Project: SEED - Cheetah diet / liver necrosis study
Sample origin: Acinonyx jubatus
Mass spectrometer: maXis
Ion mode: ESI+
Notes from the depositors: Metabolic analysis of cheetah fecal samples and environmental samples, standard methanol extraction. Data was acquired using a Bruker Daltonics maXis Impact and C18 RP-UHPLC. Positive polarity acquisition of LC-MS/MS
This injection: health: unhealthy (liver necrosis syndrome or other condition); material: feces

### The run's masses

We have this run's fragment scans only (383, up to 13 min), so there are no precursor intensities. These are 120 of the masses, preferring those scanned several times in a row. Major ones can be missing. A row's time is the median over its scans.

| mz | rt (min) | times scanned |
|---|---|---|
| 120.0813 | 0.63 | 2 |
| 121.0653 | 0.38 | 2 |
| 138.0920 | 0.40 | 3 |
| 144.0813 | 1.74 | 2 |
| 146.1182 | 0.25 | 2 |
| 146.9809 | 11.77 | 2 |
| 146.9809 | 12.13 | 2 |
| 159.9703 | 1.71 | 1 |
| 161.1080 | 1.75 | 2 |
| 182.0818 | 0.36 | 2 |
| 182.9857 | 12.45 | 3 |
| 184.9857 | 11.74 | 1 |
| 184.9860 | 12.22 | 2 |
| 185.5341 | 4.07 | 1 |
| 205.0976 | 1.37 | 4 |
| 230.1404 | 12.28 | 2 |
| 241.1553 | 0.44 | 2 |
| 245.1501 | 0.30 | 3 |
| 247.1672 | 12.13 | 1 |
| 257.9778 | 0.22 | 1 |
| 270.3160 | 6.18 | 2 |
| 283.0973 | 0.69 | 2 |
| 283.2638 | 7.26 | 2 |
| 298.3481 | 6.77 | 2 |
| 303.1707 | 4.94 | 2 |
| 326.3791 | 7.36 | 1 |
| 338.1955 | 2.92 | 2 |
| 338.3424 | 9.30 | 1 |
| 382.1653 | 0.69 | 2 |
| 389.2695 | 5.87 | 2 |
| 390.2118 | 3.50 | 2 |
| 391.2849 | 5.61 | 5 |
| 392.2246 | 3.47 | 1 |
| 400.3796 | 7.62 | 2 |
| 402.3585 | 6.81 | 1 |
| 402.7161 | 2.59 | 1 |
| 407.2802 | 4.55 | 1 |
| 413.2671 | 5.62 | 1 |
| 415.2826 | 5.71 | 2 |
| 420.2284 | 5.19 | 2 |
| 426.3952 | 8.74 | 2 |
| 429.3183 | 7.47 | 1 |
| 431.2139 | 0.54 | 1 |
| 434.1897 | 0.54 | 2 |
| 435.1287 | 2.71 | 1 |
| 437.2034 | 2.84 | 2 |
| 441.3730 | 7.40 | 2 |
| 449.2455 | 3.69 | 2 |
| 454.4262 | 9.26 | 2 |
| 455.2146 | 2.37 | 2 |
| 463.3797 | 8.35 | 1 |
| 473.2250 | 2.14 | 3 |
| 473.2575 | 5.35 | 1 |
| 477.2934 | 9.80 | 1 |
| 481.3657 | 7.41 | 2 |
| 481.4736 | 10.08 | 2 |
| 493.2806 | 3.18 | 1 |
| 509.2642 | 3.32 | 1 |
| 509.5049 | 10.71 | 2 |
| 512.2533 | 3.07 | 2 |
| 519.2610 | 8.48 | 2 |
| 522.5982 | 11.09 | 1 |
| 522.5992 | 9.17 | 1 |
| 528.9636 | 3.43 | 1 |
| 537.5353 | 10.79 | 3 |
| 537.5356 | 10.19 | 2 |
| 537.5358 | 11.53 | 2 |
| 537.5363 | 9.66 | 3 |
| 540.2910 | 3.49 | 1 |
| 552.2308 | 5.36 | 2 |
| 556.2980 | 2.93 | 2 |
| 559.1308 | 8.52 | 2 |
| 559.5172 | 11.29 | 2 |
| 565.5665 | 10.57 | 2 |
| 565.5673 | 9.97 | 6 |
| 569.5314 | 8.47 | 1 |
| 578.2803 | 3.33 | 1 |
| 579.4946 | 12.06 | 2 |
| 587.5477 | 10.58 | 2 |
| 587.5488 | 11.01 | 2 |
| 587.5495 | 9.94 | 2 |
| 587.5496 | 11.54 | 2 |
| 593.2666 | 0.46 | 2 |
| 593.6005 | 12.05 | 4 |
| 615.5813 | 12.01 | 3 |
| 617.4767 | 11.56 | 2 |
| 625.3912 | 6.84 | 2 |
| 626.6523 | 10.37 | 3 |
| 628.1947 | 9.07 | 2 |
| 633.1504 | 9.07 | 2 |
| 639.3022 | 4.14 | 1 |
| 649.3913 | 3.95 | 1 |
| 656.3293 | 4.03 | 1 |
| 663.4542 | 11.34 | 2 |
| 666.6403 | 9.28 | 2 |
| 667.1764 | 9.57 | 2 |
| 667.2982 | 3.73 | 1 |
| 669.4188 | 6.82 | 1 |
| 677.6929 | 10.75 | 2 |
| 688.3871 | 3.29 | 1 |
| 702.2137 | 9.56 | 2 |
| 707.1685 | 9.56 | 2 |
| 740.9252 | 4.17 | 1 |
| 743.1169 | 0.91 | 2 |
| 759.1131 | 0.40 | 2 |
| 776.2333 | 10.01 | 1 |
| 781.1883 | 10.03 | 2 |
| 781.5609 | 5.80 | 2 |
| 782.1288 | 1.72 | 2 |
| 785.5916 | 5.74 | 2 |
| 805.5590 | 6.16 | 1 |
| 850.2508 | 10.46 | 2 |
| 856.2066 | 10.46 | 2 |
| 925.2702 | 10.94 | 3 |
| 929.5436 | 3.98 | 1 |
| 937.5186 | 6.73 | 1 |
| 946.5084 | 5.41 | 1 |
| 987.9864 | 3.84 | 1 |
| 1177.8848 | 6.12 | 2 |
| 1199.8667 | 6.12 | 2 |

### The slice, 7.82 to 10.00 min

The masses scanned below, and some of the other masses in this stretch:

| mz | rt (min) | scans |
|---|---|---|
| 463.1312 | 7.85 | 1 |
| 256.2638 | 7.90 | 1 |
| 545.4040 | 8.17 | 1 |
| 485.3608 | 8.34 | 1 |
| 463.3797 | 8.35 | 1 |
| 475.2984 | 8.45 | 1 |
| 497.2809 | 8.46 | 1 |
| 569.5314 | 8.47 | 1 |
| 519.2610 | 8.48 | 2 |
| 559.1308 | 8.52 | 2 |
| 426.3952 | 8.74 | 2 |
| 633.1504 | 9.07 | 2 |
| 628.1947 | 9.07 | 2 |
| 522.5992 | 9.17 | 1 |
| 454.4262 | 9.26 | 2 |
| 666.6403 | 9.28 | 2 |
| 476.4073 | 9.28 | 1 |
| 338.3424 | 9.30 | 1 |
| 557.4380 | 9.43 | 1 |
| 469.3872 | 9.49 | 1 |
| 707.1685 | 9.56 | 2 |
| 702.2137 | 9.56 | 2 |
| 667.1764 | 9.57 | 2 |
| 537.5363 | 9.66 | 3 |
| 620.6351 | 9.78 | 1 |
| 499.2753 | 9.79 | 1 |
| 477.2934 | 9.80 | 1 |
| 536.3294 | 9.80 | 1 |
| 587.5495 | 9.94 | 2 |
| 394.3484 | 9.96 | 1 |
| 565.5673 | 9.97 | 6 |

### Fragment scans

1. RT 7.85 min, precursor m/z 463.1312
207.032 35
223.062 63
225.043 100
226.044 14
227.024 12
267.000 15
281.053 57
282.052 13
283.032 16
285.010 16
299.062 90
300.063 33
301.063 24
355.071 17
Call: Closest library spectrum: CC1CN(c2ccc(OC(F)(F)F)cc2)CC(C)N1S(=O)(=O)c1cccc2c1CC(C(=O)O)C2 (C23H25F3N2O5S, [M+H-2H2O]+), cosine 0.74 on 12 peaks; too weak to name it.

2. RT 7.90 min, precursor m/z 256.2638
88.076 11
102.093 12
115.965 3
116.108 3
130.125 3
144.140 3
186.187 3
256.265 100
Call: The ion is C16H34NO+. This scan alone may not settle the call.

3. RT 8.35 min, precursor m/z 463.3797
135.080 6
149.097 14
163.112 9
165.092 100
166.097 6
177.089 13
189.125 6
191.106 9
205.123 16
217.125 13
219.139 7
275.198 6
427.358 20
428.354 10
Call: Ion C29H51O4+, likely [M+H]+ of C29H50O4; structure open. Confidence 0.89. Class: Prenol lipids. This scan alone may not settle the call.
Annotated peaks:
  427.358 = C29H47O2+
  219.139 = C14H19O2+
  205.123 = C13H17O2+
  165.092 = C10H13O2+
  163.112 = C11H15O+
  149.097 = C10H13O+
Ranked candidates for C29H50O4 [M+H]+:
  22% Cc1c(C)c2c(c(C)c1O)CCC(C)(CCCC(C)CCCC(C)(O)CCCC(C)(C)O)O2
  8% Cc1c(C)c2c(c(C)c1O)CCC(C)(CCCC(C)CC(O)CC(C)CCCC(C)(C)O)O2
  70% something else

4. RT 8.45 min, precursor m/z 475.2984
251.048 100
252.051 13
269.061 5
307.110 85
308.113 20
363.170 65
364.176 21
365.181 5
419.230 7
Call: [M+H]+ of C28H43O4P; best candidate, uncertain: bis(2,4-ditert-butylphenyl) hydrogen phosphate, CC(C)(C)c1ccc(OP(=O)(O)Oc2ccc(C(C)(C)C)cc2C(C)(C)C)c(C(C)(C)C)c1. Confidence 0.54. Class: Organic phosphoric acids and derivatives. This scan alone may not settle the call.
Annotated peaks:
  307.110 = C16H20O4P+
  251.048 = C12H12O4P+
Ranked candidates for C28H43O4P [M+H]+:
  54% bis(2,4-ditert-butylphenyl) hydrogen phosphate, CC(C)(C)c1ccc(OP(=O)(O)Oc2ccc(C(C)(C)C)cc2C(C)(C)C)c(C(C)(C)C)c1
  46% something else

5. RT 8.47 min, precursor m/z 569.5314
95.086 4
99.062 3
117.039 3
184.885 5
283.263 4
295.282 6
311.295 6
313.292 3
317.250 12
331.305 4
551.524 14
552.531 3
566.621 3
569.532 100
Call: Tentative composition C39H69O2+. This scan alone may not settle the call. Confidence 0.68.
Annotated peaks:
  569.532 = precursor
  552.531 = C39H68O+•
  551.524 = C39H67O+
  317.250 = C21H33O2+
  313.292 = C23H37+
  311.295 = C20H39O2+
  283.263 = C18H35O2+
  95.086 = C7H11+
Ranked candidates for C39H68O2 [M+H]+:
  16% CCCCC=CCC=CCC=CCCCCC1(CCCCCCCCC=CCC=CCCCCC)OC(C)C(C)O1
  7% CCC(O)CC(C)=C(C)CCC(C)CCCC(C)CCCC=C(C)C=CC=C(C)C=CC1C(C)CC(O)CC1(C)C
  4% CCCCCC=CCC=CCCCCCCC1(CCCCCCC=CCC=CCCCCC)OC2CC(C)CC2O1
  73% something else

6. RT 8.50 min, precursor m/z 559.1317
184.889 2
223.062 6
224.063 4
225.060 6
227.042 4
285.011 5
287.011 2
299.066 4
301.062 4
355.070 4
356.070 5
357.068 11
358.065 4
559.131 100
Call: Likely siloxane background ion. This scan alone may not settle the call. Confidence 0.93.

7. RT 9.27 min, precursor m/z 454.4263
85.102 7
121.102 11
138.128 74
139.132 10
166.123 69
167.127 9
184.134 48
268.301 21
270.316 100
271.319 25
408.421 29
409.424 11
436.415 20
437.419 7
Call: Tentatively 10-(octadecylamino)-10-oxodecanoic acid, CCCCCCCCCCCCCCCCCCNC(=O)CCCCCCCCC(=O)O or a related isomer (C28H55NO3, [M+H]+). Confidence 0.69. Class: Fatty Acyls.
Annotated peaks:
  436.415 = C28H54NO2+
  408.421 = C27H54NO+
  270.316 = C18H40N+
  268.301 = C18H38N+
  184.134 = C10H18NO2+
  166.123 = C10H16NO+
  138.128 = C9H16N+
  121.102 = C9H13+
  85.102 = C6H13+

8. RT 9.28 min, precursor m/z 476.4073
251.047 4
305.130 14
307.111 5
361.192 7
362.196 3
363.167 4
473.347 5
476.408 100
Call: Elutes with scan 7, and the two masses fit one molecule, C28H55NO3, as [M+H]+ there and [M+Na]+ here. So this ion is probably C28H55NNaO3+.

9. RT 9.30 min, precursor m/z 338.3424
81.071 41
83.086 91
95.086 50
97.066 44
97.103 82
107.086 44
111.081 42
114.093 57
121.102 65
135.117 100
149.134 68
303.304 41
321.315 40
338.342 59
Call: Ion C22H44NO+, likely [M+H]+ of C22H43NO; structure open. Confidence 0.96. Class: Fatty Acyls.
Annotated peaks:
  338.342 = precursor
  321.315 = C22H41O+
  149.134 = C11H17+
  135.117 = C10H15+
  121.102 = C9H13+
  114.093 = C6H12NO+
  111.081 = C7H11O+
  107.086 = C8H11+
  97.066 = C6H9O+
  95.086 = C7H11+
  83.086 = C6H11+
  81.071 = C6H9+

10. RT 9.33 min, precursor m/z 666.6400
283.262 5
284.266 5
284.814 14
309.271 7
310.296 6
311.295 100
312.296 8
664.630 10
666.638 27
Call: Likely siloxane background ion. This scan alone may not settle the call. Confidence 0.90.

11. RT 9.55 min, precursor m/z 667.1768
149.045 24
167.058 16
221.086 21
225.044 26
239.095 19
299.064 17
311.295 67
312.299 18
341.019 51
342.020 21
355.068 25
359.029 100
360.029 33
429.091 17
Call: Likely siloxane background ion. Confidence 0.95.

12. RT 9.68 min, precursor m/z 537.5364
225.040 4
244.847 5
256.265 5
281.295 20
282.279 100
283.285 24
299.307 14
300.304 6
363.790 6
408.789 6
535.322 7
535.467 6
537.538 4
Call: Tentatively N-[2-(hexadecanoylamino)ethyl]hexadecanamide, CCCCCCCCCCCCCCCC(=O)NCCNC(=O)CCCCCCCCCCCCCCC or a related isomer (C34H68N2O2, [M+H]+). This scan alone may not settle the call. Confidence 0.56.
Annotated peaks:
  537.538 = precursor
  299.307 = C18H39N2O+
  282.279 = C18H36NO+
  256.265 = C16H34NO+

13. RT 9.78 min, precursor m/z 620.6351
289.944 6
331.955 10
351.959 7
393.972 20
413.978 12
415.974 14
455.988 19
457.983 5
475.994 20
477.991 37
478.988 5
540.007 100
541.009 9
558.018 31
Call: Likely inorganic or metal-containing ion. Confidence 0.80.

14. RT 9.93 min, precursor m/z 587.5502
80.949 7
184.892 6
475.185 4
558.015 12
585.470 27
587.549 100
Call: The ion is C36H72N2NaO2+. Another ion of the same compound would help confirm this.

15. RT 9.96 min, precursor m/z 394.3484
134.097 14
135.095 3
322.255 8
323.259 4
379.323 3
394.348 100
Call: [M+H]+ of C28H43N, probably DODPA, CC(C)(C)CC(C)(C)c1ccc(Nc2ccc(C(C)(C)CC(C)(C)C)cc2)cc1. Confidence 0.70. Class: Benzene and substituted derivatives.
Annotated peaks:
  394.348 = precursor
  322.255 = C23H32N+
  134.097 = C9H12N+
Ranked candidates for C28H43N [M+H]+:
  70% DODPA, CC(C)(C)CC(C)(C)c1ccc(Nc2ccc(C(C)(C)CC(C)(C)C)cc2)cc1
  12% CCCCCC(C)(C)c1ccc(Nc2ccc(C(C)(C)CCCCC)cc2)cc1
  4% CCC(C)(C)C(C)(C)c1ccc(Nc2ccc(C(C)(C)C(C)(C)CC)cc2)cc1
  14% something else

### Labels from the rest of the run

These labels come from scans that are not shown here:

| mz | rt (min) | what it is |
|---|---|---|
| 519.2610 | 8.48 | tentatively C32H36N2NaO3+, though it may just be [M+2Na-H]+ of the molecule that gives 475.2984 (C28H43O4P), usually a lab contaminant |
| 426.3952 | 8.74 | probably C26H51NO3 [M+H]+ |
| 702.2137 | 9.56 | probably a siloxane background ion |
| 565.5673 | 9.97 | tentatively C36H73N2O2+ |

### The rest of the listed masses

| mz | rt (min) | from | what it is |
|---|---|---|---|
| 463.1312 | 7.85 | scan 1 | not assigned |
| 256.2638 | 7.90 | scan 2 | probably C16H34NO+ |
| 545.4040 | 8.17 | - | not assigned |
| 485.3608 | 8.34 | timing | probably [M+Na]+ of the molecule that gives 463.3797 (C29H50O4) |
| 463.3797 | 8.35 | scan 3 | probably C29H50O4 [M+H]+ |
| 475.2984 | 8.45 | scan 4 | tentatively bis(2,4-ditert-butylphenyl) hydrogen phosphate, C28H43O4P [M+H]+, usually a lab contaminant |
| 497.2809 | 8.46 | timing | probably [M+Na]+ of the molecule that gives 475.2984 (C28H43O4P), usually a lab contaminant |
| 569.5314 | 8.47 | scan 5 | tentatively C39H69O2+ |
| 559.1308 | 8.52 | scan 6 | probably a siloxane background ion |
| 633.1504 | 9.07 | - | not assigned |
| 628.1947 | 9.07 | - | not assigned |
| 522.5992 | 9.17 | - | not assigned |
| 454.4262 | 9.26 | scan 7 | tentatively 10-(octadecylamino)-10-oxodecanoic acid or an isomer, C28H55NO3 [M+H]+, usually a lab contaminant |
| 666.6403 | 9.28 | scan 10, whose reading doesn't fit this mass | not assigned |
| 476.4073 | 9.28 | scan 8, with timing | probably [M+Na]+ of the molecule that gives 454.4262 (tentatively 10-(octadecylamino)-10-oxodecanoic acid or an isomer), usually a lab contaminant |
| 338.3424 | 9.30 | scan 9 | probably C22H43NO [M+H]+ |
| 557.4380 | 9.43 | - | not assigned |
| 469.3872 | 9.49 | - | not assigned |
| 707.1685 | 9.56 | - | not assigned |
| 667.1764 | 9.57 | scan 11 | probably a siloxane background ion |
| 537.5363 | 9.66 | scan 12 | tentatively N-[2-(hexadecanoylamino)ethyl]hexadecanamide or an isomer, C34H68N2O2 [M+H]+, usually a lab contaminant |
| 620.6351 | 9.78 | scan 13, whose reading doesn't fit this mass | not assigned |
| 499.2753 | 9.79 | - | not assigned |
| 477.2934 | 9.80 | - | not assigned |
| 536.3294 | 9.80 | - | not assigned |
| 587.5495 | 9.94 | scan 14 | probably C36H72N2NaO2+ |
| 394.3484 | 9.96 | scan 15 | likely DODPA, C28H43N [M+H]+, usually a lab contaminant |

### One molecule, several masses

- At 8.35 min, 2 masses probably come from one molecule, C29H50O4: 463.3797 [M+H]+ and 485.3608 [M+Na]+.
- At 8.45 min, 2 masses probably come from one molecule, tentatively bis(2,4-ditert-butylphenyl) hydrogen phosphate (C28H43O4P), usually a lab contaminant: 475.2984 [M+H]+ and 497.2809 [M+Na]+.
- At 9.26 min, 2 masses probably come from one molecule, tentatively 10-(octadecylamino)-10-oxodecanoic acid or an isomer (C28H55NO3), usually a lab contaminant: 454.4262 [M+H]+ and 476.4073 [M+Na]+.